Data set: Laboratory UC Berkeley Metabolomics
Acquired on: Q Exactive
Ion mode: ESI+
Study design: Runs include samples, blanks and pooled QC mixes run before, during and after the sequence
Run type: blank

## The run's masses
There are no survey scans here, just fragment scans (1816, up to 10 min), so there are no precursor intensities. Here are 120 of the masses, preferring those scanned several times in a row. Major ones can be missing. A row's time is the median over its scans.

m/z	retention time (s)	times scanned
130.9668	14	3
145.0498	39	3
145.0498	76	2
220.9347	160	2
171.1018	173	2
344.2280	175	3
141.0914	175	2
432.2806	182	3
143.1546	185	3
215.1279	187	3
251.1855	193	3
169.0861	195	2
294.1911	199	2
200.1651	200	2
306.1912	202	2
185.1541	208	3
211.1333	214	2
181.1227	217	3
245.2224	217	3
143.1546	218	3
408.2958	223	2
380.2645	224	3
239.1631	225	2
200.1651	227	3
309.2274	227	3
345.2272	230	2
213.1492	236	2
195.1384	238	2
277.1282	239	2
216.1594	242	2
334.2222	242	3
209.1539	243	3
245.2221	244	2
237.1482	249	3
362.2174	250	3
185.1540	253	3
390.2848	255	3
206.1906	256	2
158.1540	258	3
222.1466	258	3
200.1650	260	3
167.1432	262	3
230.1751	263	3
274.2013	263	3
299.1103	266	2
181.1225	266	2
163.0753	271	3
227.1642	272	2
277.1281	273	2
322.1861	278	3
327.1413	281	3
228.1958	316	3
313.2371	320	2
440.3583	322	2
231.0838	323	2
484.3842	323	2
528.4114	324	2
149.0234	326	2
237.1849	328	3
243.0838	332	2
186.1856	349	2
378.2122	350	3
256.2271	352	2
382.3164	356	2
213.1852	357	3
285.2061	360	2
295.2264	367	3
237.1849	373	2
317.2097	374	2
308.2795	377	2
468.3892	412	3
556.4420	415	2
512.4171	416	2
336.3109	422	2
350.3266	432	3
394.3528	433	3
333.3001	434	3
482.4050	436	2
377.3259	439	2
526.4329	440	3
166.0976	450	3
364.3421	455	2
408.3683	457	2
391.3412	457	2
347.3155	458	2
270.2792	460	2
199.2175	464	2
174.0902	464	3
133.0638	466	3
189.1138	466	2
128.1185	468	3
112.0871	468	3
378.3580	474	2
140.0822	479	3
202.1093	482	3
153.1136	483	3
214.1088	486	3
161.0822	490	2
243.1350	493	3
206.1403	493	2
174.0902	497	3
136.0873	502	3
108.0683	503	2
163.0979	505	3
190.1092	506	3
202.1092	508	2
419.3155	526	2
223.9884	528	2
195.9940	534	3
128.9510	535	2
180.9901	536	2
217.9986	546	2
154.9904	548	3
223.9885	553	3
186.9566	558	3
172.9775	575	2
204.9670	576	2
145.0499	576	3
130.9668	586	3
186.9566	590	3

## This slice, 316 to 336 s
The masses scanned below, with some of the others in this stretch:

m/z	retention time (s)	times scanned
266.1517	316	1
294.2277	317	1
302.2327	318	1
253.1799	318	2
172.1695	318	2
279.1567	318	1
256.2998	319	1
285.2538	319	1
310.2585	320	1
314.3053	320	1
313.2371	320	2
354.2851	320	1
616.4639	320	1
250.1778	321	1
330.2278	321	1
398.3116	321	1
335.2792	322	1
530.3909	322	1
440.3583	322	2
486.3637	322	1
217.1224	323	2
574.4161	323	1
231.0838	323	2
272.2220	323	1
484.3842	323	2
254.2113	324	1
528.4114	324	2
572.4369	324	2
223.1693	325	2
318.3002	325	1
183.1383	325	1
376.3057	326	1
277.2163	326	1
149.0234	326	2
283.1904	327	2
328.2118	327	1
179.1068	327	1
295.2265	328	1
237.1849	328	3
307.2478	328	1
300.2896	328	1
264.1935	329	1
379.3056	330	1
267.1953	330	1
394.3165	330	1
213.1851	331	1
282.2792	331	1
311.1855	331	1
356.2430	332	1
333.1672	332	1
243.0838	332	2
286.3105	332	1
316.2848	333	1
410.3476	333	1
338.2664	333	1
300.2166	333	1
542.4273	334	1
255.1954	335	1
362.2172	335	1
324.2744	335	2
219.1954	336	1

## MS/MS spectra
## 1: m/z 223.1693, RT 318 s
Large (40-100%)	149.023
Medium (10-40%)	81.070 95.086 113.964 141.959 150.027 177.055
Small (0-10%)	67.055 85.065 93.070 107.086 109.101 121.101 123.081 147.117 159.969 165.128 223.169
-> Ion formula probably C14H23O2+. Some main peaks are unassigned, so the spectrum may be mixed.

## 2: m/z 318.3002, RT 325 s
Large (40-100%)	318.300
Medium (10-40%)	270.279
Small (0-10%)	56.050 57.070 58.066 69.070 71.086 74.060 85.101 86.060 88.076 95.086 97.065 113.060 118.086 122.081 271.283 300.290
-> Composition C18H40NO3+; not identified further.
Annotated peaks: 56.050 = C3H6N+; 57.070 = C4H9+; 58.066 = C3H8N+; 69.070 = C5H9+; 71.086 = C5H11+; 74.060 = C3H8NO+; 85.101 = C6H13+; 86.060 = C4H8NO+; 88.076 = C4H10NO+; 95.086 = C7H11+; 97.065 = C6H9O+; 113.060 = C6H9O2+; 118.086 = C5H12NO2+; 122.081 = C4H12NO3+ (C14H28 lost); 270.279 = C17H36NO+ (CH4O2 lost); 300.290 = C18H38NO2+ (H2O lost); 318.300 = precursor

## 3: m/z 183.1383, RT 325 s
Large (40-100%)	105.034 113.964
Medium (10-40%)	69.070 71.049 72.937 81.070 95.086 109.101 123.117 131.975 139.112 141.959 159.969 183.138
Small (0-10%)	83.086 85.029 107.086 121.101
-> Composition C11H19O2+; not identified further. Some main peaks are unassigned, so the spectrum may be mixed.

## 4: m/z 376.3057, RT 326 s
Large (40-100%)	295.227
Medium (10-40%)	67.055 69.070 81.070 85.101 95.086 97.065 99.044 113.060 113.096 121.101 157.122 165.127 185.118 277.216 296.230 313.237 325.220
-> C20H42NO5+; most likely C20H38O5 as [M+NH4]+. No structure assigned.
Annotated peaks: 67.055 = C5H7+; 69.070 = C5H9+; 81.070 = C6H9+; 85.101 = C6H13+; 95.086 = C7H11+; 97.065 = C6H9O+; 99.044 = C5H7O2+; 113.060 = C6H9O2+; 113.096 = C7H13O+; 121.101 = C9H13+; 157.122 = C9H17O2+; 165.127 = C11H17O+; 185.118 = C10H17O3+; 277.216 = C18H29O2+; 295.227 = C18H31O3+; 313.237 = C18H33O4+

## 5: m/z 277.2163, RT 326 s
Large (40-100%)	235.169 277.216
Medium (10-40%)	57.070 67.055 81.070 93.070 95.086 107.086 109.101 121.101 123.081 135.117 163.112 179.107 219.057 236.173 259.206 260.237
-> Composition C18H29O2+; not identified further.
Annotated peaks: 57.070 = C4H9+; 67.055 = C5H7+; 81.070 = C6H9+ (C12H20O2 lost); 93.070 = C7H9+ (C11H20O2 lost); 95.086 = C7H11+ (C11H18O2 lost); 107.086 = C8H11+ (C10H18O2 lost); 109.101 = C8H13+ (C10H16O2 lost); 121.101 = C9H13+ (C9H16O2 lost); 123.081 = C8H11O+ (C10H18O lost); 135.117 = C10H15+ (C8H14O2 lost); 163.112 = C11H15O+ (C7H14O lost); 179.107 = C11H15O2+ (C7H14 lost); 235.169 = C15H23O2+ (C3H6 lost); 259.206 = C18H27O+ (H2O lost); 277.216 = precursor

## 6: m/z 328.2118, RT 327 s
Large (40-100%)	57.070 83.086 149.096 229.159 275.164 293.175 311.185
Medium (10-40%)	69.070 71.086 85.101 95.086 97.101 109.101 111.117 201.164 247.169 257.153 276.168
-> C17H30NO5+; most likely C17H26O5 as [M+NH4]+. No structure assigned.
Annotated peaks: 57.070 = C4H9+; 69.070 = C5H9+; 71.086 = C5H11+; 83.086 = C6H11+; 85.101 = C6H13+; 95.086 = C7H11+; 97.101 = C7H13+; 109.101 = C8H13+; 111.117 = C8H15+; 149.096 = C10H13O+ (C7H17NO4 lost); 201.164 = C15H21+; 229.159 = C16H21O+; 247.169 = C16H23O2+; 257.153 = C17H21O2+; 275.164 = C17H23O3+ (2 H2O + NH3 lost); 293.175 = C17H25O4+ (H2O + NH3 lost); 311.185 = C17H27O5+ (NH3 lost)

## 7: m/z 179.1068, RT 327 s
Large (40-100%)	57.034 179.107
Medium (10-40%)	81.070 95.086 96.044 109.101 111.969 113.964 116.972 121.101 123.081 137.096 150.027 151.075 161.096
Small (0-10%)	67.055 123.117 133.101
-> C11H15O2+; most likely C11H14O2 as [M+H]+. No structure assigned.
Annotated peaks: 57.034 = C3H5O+ (C8H10O lost); 67.055 = C5H7+ (C6H8O2 lost); 81.070 = C6H9+ (C5H6O2 lost); 95.086 = C7H11+ (C4H4O2 lost); 109.101 = C8H13+ (C3H2O2 lost); 121.101 = C9H13+ (C2H2O2 lost); 123.081 = C8H11O+ (C3H4O lost); 123.117 = C9H15+ (C2O2 lost); 133.101 = C10H13+ (CH2O2 lost); 137.096 = C9H13O+ (C2H2O lost); 151.075 = C9H11O2+ (C2H4 lost); 161.096 = C11H13O+ (H2O lost); 179.107 = precursor

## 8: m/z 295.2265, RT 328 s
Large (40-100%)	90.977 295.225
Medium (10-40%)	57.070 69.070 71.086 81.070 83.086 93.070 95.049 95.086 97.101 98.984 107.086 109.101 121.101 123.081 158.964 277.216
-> Composition C18H31O3+; not identified further.
Annotated peaks: 57.070 = C4H9+; 69.070 = C5H9+; 71.086 = C5H11+; 81.070 = C6H9+; 83.086 = C6H11+; 93.070 = C7H9+; 95.049 = C6H7O+; 95.086 = C7H11+; 97.101 = C7H13+ (C11H18O3 lost); 107.086 = C8H11+ (C10H20O3 lost); 109.101 = C8H13+ (C10H18O3 lost); 121.101 = C9H13+ (C9H18O3 lost); 123.081 = C8H11O+ (C10H20O2 lost); 277.216 = C18H29O2+ (H2O lost); 295.225 = precursor

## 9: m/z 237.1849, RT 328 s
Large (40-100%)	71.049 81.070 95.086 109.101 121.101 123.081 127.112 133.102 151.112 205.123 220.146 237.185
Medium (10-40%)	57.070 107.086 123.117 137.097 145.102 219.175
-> Composition C15H25O2+; not identified further.
Annotated peaks: 57.070 = C4H9+ (C11H16O2 lost); 71.049 = C4H7O+ (C11H18O lost); 81.070 = C6H9+ (C9H16O2 lost); 95.086 = C7H11+ (C8H14O2 lost); 107.086 = C8H11+ (C7H14O2 lost); 109.101 = C8H13+ (C7H12O2 lost); 121.101 = C9H13+ (C6H12O2 lost); 123.081 = C8H11O+ (C7H14O lost); 123.117 = C9H15+ (C6H10O2 lost); 127.112 = C8H15O+ (C7H10O lost); 133.102 = C10H13+ (C5H12O2 lost); 137.097 = C9H13O+ (C6H12O lost); 151.112 = C10H15O+ (C5H10O lost); 219.175 = C15H23O+ (H2O lost); 237.185 = precursor

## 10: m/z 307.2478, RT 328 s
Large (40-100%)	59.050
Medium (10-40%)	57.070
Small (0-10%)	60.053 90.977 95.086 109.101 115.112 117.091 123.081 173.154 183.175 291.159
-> C16H35O5+; most likely C16H34O5 as [M+H]+. No structure assigned.
Annotated peaks: 57.070 = C4H9+; 59.050 = C3H7O+; 115.112 = C7H15O+ (C9H20O4 lost); 117.091 = C6H13O2+ (C10H22O3 lost); 173.154 = C10H21O2+ (C6H14O3 lost)

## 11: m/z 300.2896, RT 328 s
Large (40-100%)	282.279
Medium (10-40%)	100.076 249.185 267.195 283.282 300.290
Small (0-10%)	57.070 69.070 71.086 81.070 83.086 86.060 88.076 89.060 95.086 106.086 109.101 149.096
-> Composition C18H38NO2+; not identified further.
Annotated peaks: 57.070 = C4H9+; 69.070 = C5H9+; 71.086 = C5H11+; 81.070 = C6H9+; 83.086 = C6H11+; 95.086 = C7H11+; 109.101 = C8H13+; 282.279 = C18H36NO+ (H2O lost); 300.290 = precursor

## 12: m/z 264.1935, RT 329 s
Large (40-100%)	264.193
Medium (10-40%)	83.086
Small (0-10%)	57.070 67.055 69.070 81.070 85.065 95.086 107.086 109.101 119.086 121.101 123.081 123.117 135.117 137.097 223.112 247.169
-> By mass alone: 123.117 C9H15+, 109.101 C8H13+, 95.086 C7H11+, 85.065 C5H9O+, 83.086 C6H11+, 81.070 C6H9+, 69.070 C5H9+, 67.055 C5H7+, 57.070 C4H9+. No formula scored well. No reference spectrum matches.

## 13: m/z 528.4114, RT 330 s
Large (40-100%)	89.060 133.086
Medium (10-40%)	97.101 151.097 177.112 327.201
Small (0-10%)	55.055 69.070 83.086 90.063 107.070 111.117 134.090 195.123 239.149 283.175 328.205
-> C26H58NO9+; most likely C26H54O9 as [M+NH4]+. No structure assigned.
Possible structures for C26H54O9 [M+NH4]+ (probability): 0.15 CCCCCCCCCCC(O)COCCOCCOCCOCCOCCOCCOCCO; 0.05 OCCCCCCCCCCCCOCCOCCOCCOCCOCCOCCOCCO (in silico); 0.03 CCCCCCCCCCCC(O)OCCOCCOCCOCCOCCOCCOCCO (in silico); 0.77 something else
Annotated peaks: 69.070 = C5H9+; 83.086 = C6H11+; 89.060 = C4H9O2+; 97.101 = C7H13+; 107.070 = C4H11O3+; 111.117 = C8H15+; 133.086 = C6H13O3+; 151.097 = C6H15O4+; 177.112 = C8H17O4+; 195.123 = C8H19O5+; 283.175 = C12H27O7+; 327.201 = C14H31O8+

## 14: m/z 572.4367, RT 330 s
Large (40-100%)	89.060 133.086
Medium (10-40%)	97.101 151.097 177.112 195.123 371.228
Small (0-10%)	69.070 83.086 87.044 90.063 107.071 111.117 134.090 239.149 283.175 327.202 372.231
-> C28H62NO10+; most likely C28H58O10 as [M+NH4]+. No structure assigned.
Possible structures for C28H58O10 [M+NH4]+ (probability): 0.19 CCCCCCCCCCC(O)COCCOCCOCCOCCOCCOCCOCCOCCO; 0.11 OCCCCCCCCCCCCOCCOCCOCCOCCOCCOCCOCCOCCO (in silico); 0.70 something else
Annotated peaks: 69.070 = C5H9+; 83.086 = C6H11+; 89.060 = C4H9O2+; 97.101 = C7H13+; 107.071 = C4H11O3+; 111.117 = C8H15+; 133.086 = C6H13O3+; 151.097 = C6H15O4+; 177.112 = C8H17O4+; 195.123 = C8H19O5+; 239.149 = C10H23O6+; 283.175 = C12H27O7+; 327.202 = C14H31O8+; 371.228 = C16H35O9+

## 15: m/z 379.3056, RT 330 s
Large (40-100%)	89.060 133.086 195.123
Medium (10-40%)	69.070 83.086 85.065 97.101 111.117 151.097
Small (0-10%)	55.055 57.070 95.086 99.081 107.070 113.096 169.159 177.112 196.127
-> C20H43O6+; most likely C20H42O6 as [M+H]+. No structure assigned.
Possible structures for C20H42O6 [M+H]+ (probability): 0.24 OCCCCCCCCCCCCOCCOCCOCCOCCO; 0.76 something else
Annotated peaks: 55.055 = C4H7+; 57.070 = C4H9+; 69.070 = C5H9+; 83.086 = C6H11+; 85.065 = C5H9O+; 89.060 = C4H9O2+; 95.086 = C7H11+; 97.101 = C7H13+; 99.081 = C6H11O+; 107.070 = C4H11O3+; 111.117 = C8H15+; 113.096 = C7H13O+; 133.086 = C6H13O3+; 151.097 = C6H15O4+; 169.159 = C11H21O+; 177.112 = C8H17O4+; 195.123 = C8H19O5+ (C12H24O lost)

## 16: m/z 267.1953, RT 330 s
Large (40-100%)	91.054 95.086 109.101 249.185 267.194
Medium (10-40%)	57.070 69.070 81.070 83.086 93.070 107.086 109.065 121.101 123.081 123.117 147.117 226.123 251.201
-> Composition C16H27O3+; not identified further.
Annotated peaks: 57.070 = C4H9+; 69.070 = C5H9+ (C11H18O3 lost); 81.070 = C6H9+ (C10H18O3 lost); 83.086 = C6H11+ (C10H16O3 lost); 91.054 = C7H7+ (C9H20O3 lost); 93.070 = C7H9+ (C9H18O3 lost); 95.086 = C7H11+ (C9H16O3 lost); 107.086 = C8H11+ (C8H16O3 lost); 109.065 = C7H9O+ (C9H18O2 lost); 109.101 = C8H13+ (C8H14O3 lost); 121.101 = C9H13+ (C7H14O3 lost); 123.081 = C8H11O+ (C8H16O2 lost); 123.117 = C9H15+ (C7H12O3 lost); 147.117 = C11H15+ (C5H12O3 lost); 249.185 = C16H25O2+ (H2O lost); 267.194 = precursor

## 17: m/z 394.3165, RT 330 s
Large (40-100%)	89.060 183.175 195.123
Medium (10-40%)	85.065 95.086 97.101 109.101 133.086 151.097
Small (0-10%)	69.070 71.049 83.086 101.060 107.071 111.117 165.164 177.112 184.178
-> C20H44NO6+; most likely C20H40O6 as [M+NH4]+. No structure assigned.
Annotated peaks: 69.070 = C5H9+; 71.049 = C4H7O+; 83.086 = C6H11+; 85.065 = C5H9O+; 89.060 = C4H9O2+; 95.086 = C7H11+; 97.101 = C7H13+; 101.060 = C5H9O2+; 107.071 = C4H11O3+; 109.101 = C8H13+; 111.117 = C8H15+; 133.086 = C6H13O3+; 151.097 = C6H15O4+; 165.164 = C12H21+; 177.112 = C8H17O4+; 183.175 = C12H23O+; 195.123 = C8H19O5+ (C12H25NO lost)

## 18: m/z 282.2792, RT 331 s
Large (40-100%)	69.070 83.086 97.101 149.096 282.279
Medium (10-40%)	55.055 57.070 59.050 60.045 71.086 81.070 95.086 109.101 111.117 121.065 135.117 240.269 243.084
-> Composition C18H36NO+; not identified further.
Annotated peaks: 55.055 = C4H7+; 57.070 = C4H9+; 59.050 = C3H7O+; 60.045 = C2H6NO+; 69.070 = C5H9+; 71.086 = C5H11+; 81.070 = C6H9+; 83.086 = C6H11+ (C12H25NO lost); 95.086 = C7H11+ (C11H25NO lost); 97.101 = C7H13+ (C11H23NO lost); 109.101 = C8H13+ (C10H23NO lost); 111.117 = C8H15+ (C10H21NO lost); 135.117 = C10H15+; 240.269 = C16H34N+ (C2H2O lost); 282.279 = precursor

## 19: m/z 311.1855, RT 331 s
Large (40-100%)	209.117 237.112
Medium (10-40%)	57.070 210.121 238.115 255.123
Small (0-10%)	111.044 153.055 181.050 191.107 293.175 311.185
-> Elutes with scan 6, and the two masses fit one molecule, C17H26O5, as [M+NH4]+ there and [M+H]+ here. That would make the ion C17H27O5+.
Annotated peaks: 57.070 = C4H9+; 111.044 = C6H7O2+; 153.055 = C8H9O3+ (C9H18O2 lost); 181.050 = C9H9O4+ (C8H18O lost); 191.107 = C12H15O2+ (C5H12O3 lost); 209.117 = C12H17O3+ (C5H10O2 lost); 237.112 = C13H17O4+ (C4H10O lost); 255.123 = C13H19O5+ (C4H8 lost); 293.175 = C17H25O4+ (H2O lost); 311.185 = precursor

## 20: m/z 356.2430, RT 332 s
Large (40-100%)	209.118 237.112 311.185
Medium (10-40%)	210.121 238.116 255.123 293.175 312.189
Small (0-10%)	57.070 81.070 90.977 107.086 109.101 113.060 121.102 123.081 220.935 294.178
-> Ion formula probably C19H34NO5+. This spectrum alone may not be enough to confirm it.
Annotated peaks: 57.070 = C4H9+; 81.070 = C6H9+; 107.086 = C8H11+; 109.101 = C8H13+; 113.060 = C6H9O2+; 121.102 = C9H13+; 123.081 = C8H11O+; 209.118 = C12H17O3+ (C7H17NO2 lost); 255.123 = C13H19O5+ (C6H15N lost); 293.175 = C17H25O4+; 311.185 = C17H27O5+ (C2H7N lost)

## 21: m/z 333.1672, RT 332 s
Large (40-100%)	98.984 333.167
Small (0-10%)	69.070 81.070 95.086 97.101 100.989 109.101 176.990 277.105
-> Appears at about the same time as scan 6, and together they fit one molecule, C17H26O5, as [M+NH4]+ there and [M+Na]+ here. The ion is then C17H26NaO5+.
Annotated peaks: 97.101 = C7H13+; 277.105 = C13H18NaO5+ (C4H8 lost); 333.167 = precursor

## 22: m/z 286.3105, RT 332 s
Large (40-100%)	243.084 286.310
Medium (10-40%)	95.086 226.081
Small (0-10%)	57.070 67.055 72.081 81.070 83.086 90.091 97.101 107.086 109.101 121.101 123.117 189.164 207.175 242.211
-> By mass alone: 90.091 C4H12NO+, 83.086 C6H11+, 81.070 C6H9+, 72.081 C4H10N+, 67.055 C5H7+, 57.070 C4H9+. No formula scored well. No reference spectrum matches.

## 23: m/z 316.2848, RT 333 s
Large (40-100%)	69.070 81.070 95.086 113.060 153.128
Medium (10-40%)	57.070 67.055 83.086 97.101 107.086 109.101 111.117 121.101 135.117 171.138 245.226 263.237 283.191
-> C18H38NO3+; most likely C18H34O3 as [M+NH4]+. No structure assigned.
Annotated peaks: 57.070 = C4H9+; 67.055 = C5H7+; 69.070 = C5H9+; 81.070 = C6H9+; 83.086 = C6H11+; 95.086 = C7H11+; 97.101 = C7H13+; 107.086 = C8H11+; 109.101 = C8H13+; 111.117 = C8H15+; 113.060 = C6H9O2+; 121.101 = C9H13+; 135.117 = C10H15+; 153.128 = C10H17O+; 171.138 = C10H19O2+ (C8H19NO lost); 245.226 = C18H29+; 263.237 = C18H31O+ (2 H2O + NH3 lost)

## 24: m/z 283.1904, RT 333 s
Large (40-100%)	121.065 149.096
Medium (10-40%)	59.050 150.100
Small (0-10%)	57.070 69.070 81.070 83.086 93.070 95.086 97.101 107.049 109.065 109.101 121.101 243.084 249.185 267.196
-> Composition C16H27O4+; not identified further.
Annotated peaks: 57.070 = C4H9+; 59.050 = C3H7O+; 69.070 = C5H9+; 81.070 = C6H9+; 83.086 = C6H11+; 93.070 = C7H9+ (C9H18O4 lost); 95.086 = C7H11+ (C9H16O4 lost); 97.101 = C7H13+ (C9H14O4 lost); 107.049 = C7H7O+ (C9H20O3 lost); 109.065 = C7H9O+ (C9H18O3 lost); 109.101 = C8H13+ (C8H14O4 lost); 121.065 = C8H9O+ (C8H18O3 lost); 121.101 = C9H13+ (C7H14O4 lost); 149.096 = C10H13O+ (C6H14O3 lost)

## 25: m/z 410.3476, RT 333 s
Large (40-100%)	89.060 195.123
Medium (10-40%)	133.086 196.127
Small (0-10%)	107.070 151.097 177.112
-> C21H48NO6+; most likely C21H44O6 as [M+NH4]+. No structure assigned.
Annotated peaks: 107.070 = C4H11O3+; 151.097 = C6H15O4+; 195.123 = C8H19O5+

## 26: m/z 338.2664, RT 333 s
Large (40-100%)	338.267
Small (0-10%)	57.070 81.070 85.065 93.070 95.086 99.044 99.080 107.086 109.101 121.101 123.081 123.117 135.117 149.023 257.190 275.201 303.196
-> Composition C18H37NNaO3+; not identified further. Another ion of the same compound would help confirm this.
Annotated peaks: 57.070 = C4H9+; 81.070 = C6H9+; 85.065 = C5H9O+; 93.070 = C7H9+; 95.086 = C7H11+; 99.044 = C5H7O2+; 99.080 = C6H11O+; 107.086 = C8H11+; 109.101 = C8H13+; 121.101 = C9H13+; 123.081 = C8H11O+; 123.117 = C9H15+; 135.117 = C10H15+; 338.267 = precursor

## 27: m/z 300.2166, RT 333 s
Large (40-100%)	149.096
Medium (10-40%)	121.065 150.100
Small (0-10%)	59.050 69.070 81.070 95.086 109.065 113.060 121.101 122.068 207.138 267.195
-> C16H30NO4+; most likely C16H26O4 as [M+NH4]+. No structure assigned.
Annotated peaks: 59.050 = C3H7O+; 121.065 = C8H9O+; 149.096 = C10H13O+; 207.138 = C13H19O2+

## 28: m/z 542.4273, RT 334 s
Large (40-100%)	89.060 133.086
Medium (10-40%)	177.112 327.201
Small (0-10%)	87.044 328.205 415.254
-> C27H60NO9+; most likely C27H56O9 as [M+NH4]+. No structure assigned.
Possible structures for C27H56O9 [M+NH4]+ (probability): 0.18 CCCCCCCCCCCOCCOCCOCCOCCOCCOCCOCCOCCO; 0.10 CCCCCCCCCC(C)OCCOCCOCCOCCOCCOCCOCCOCCO (in silico); 0.04 CCCCCCCCC(CC)OCCOCCOCCOCCOCCOCCOCCOCCO (in silico); 0.68 something else
Annotated peaks: 87.044 = C4H7O2+; 89.060 = C4H9O2+; 133.086 = C6H13O3+; 177.112 = C8H17O4+; 327.201 = C14H31O8+

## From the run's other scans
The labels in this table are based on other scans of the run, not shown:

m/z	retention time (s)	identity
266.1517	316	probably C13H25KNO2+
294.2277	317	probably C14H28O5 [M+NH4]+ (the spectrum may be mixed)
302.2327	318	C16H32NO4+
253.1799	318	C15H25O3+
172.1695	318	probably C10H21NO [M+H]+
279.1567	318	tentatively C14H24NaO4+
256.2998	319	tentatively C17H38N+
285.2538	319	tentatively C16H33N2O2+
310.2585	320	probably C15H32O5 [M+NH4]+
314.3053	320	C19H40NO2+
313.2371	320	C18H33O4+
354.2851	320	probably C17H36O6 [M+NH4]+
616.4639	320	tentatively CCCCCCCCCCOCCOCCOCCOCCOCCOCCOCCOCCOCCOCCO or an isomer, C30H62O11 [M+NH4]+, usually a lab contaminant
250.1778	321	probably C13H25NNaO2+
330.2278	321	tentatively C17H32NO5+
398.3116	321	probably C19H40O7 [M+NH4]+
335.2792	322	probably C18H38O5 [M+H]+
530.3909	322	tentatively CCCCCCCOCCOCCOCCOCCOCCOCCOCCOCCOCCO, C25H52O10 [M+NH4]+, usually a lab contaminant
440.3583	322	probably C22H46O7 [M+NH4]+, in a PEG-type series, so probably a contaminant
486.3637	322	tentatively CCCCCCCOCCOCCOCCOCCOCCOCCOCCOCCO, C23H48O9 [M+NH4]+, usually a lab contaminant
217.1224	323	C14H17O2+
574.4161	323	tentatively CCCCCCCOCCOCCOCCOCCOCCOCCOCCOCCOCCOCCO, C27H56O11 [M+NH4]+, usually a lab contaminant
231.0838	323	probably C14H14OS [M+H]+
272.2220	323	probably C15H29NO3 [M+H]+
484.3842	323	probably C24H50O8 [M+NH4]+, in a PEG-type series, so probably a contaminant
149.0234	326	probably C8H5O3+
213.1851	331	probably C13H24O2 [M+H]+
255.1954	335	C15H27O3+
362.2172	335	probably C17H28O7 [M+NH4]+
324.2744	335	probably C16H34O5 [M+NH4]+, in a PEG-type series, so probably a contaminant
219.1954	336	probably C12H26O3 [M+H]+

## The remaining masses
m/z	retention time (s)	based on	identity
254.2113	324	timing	probably [M+H-H2O]+ of the molecule that gives 272.2220 (C15H29NO3)
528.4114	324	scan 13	probably C26H54O9 [M+NH4]+, in a PEG-type series, so probably a contaminant
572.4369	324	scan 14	probably C28H58O10 [M+NH4]+, in a PEG-type series, so probably a contaminant
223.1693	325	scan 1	tentatively C14H23O2+ (the spectrum may be mixed)
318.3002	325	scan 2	C18H40NO3+
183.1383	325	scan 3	probably C11H19O2+ (the spectrum may be mixed)
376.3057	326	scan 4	probably C20H38O5 [M+NH4]+
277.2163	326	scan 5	C18H29O2+
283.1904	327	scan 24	C16H27O4+
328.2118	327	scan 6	probably C17H26O5 [M+NH4]+
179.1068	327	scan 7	probably C11H14O2 [M+H]+
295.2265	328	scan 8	C18H31O3+
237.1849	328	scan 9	C15H25O2+
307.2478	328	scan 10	probably C16H34O5 [M+H]+
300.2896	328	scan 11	C18H38NO2+
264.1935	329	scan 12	not assigned
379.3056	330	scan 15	probably C20H42O6 [M+H]+
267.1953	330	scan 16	C16H27O3+
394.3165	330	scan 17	probably C20H40O6 [M+NH4]+
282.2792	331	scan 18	C18H36NO+
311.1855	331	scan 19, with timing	probably [M+H]+ of the molecule that gives 328.2118 (C17H26O5)
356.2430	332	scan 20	tentatively C19H34NO5+
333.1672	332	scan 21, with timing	probably [M+Na]+ of the molecule that gives 328.2118 (C17H26O5)
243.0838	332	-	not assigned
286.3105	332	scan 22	not assigned
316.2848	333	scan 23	probably C18H34O3 [M+NH4]+
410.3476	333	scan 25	probably C21H44O6 [M+NH4]+, in a PEG-type series, so probably a contaminant
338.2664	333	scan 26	probably C18H37NNaO3+
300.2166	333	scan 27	probably C16H26O4 [M+NH4]+
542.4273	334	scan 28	probably C27H56O9 [M+NH4]+, in a PEG-type series, so probably a contaminant

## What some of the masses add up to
- At 323 s, 2 masses probably come from one molecule, C15H29NO3: 272.2220 [M+H]+ and 254.2113 [M+H-H2O]+.
- At 327 s, 3 masses probably come from one molecule, C17H26O5: 328.2118 [M+NH4]+, 311.1855 [M+H]+ and 333.1672 [M+Na]+.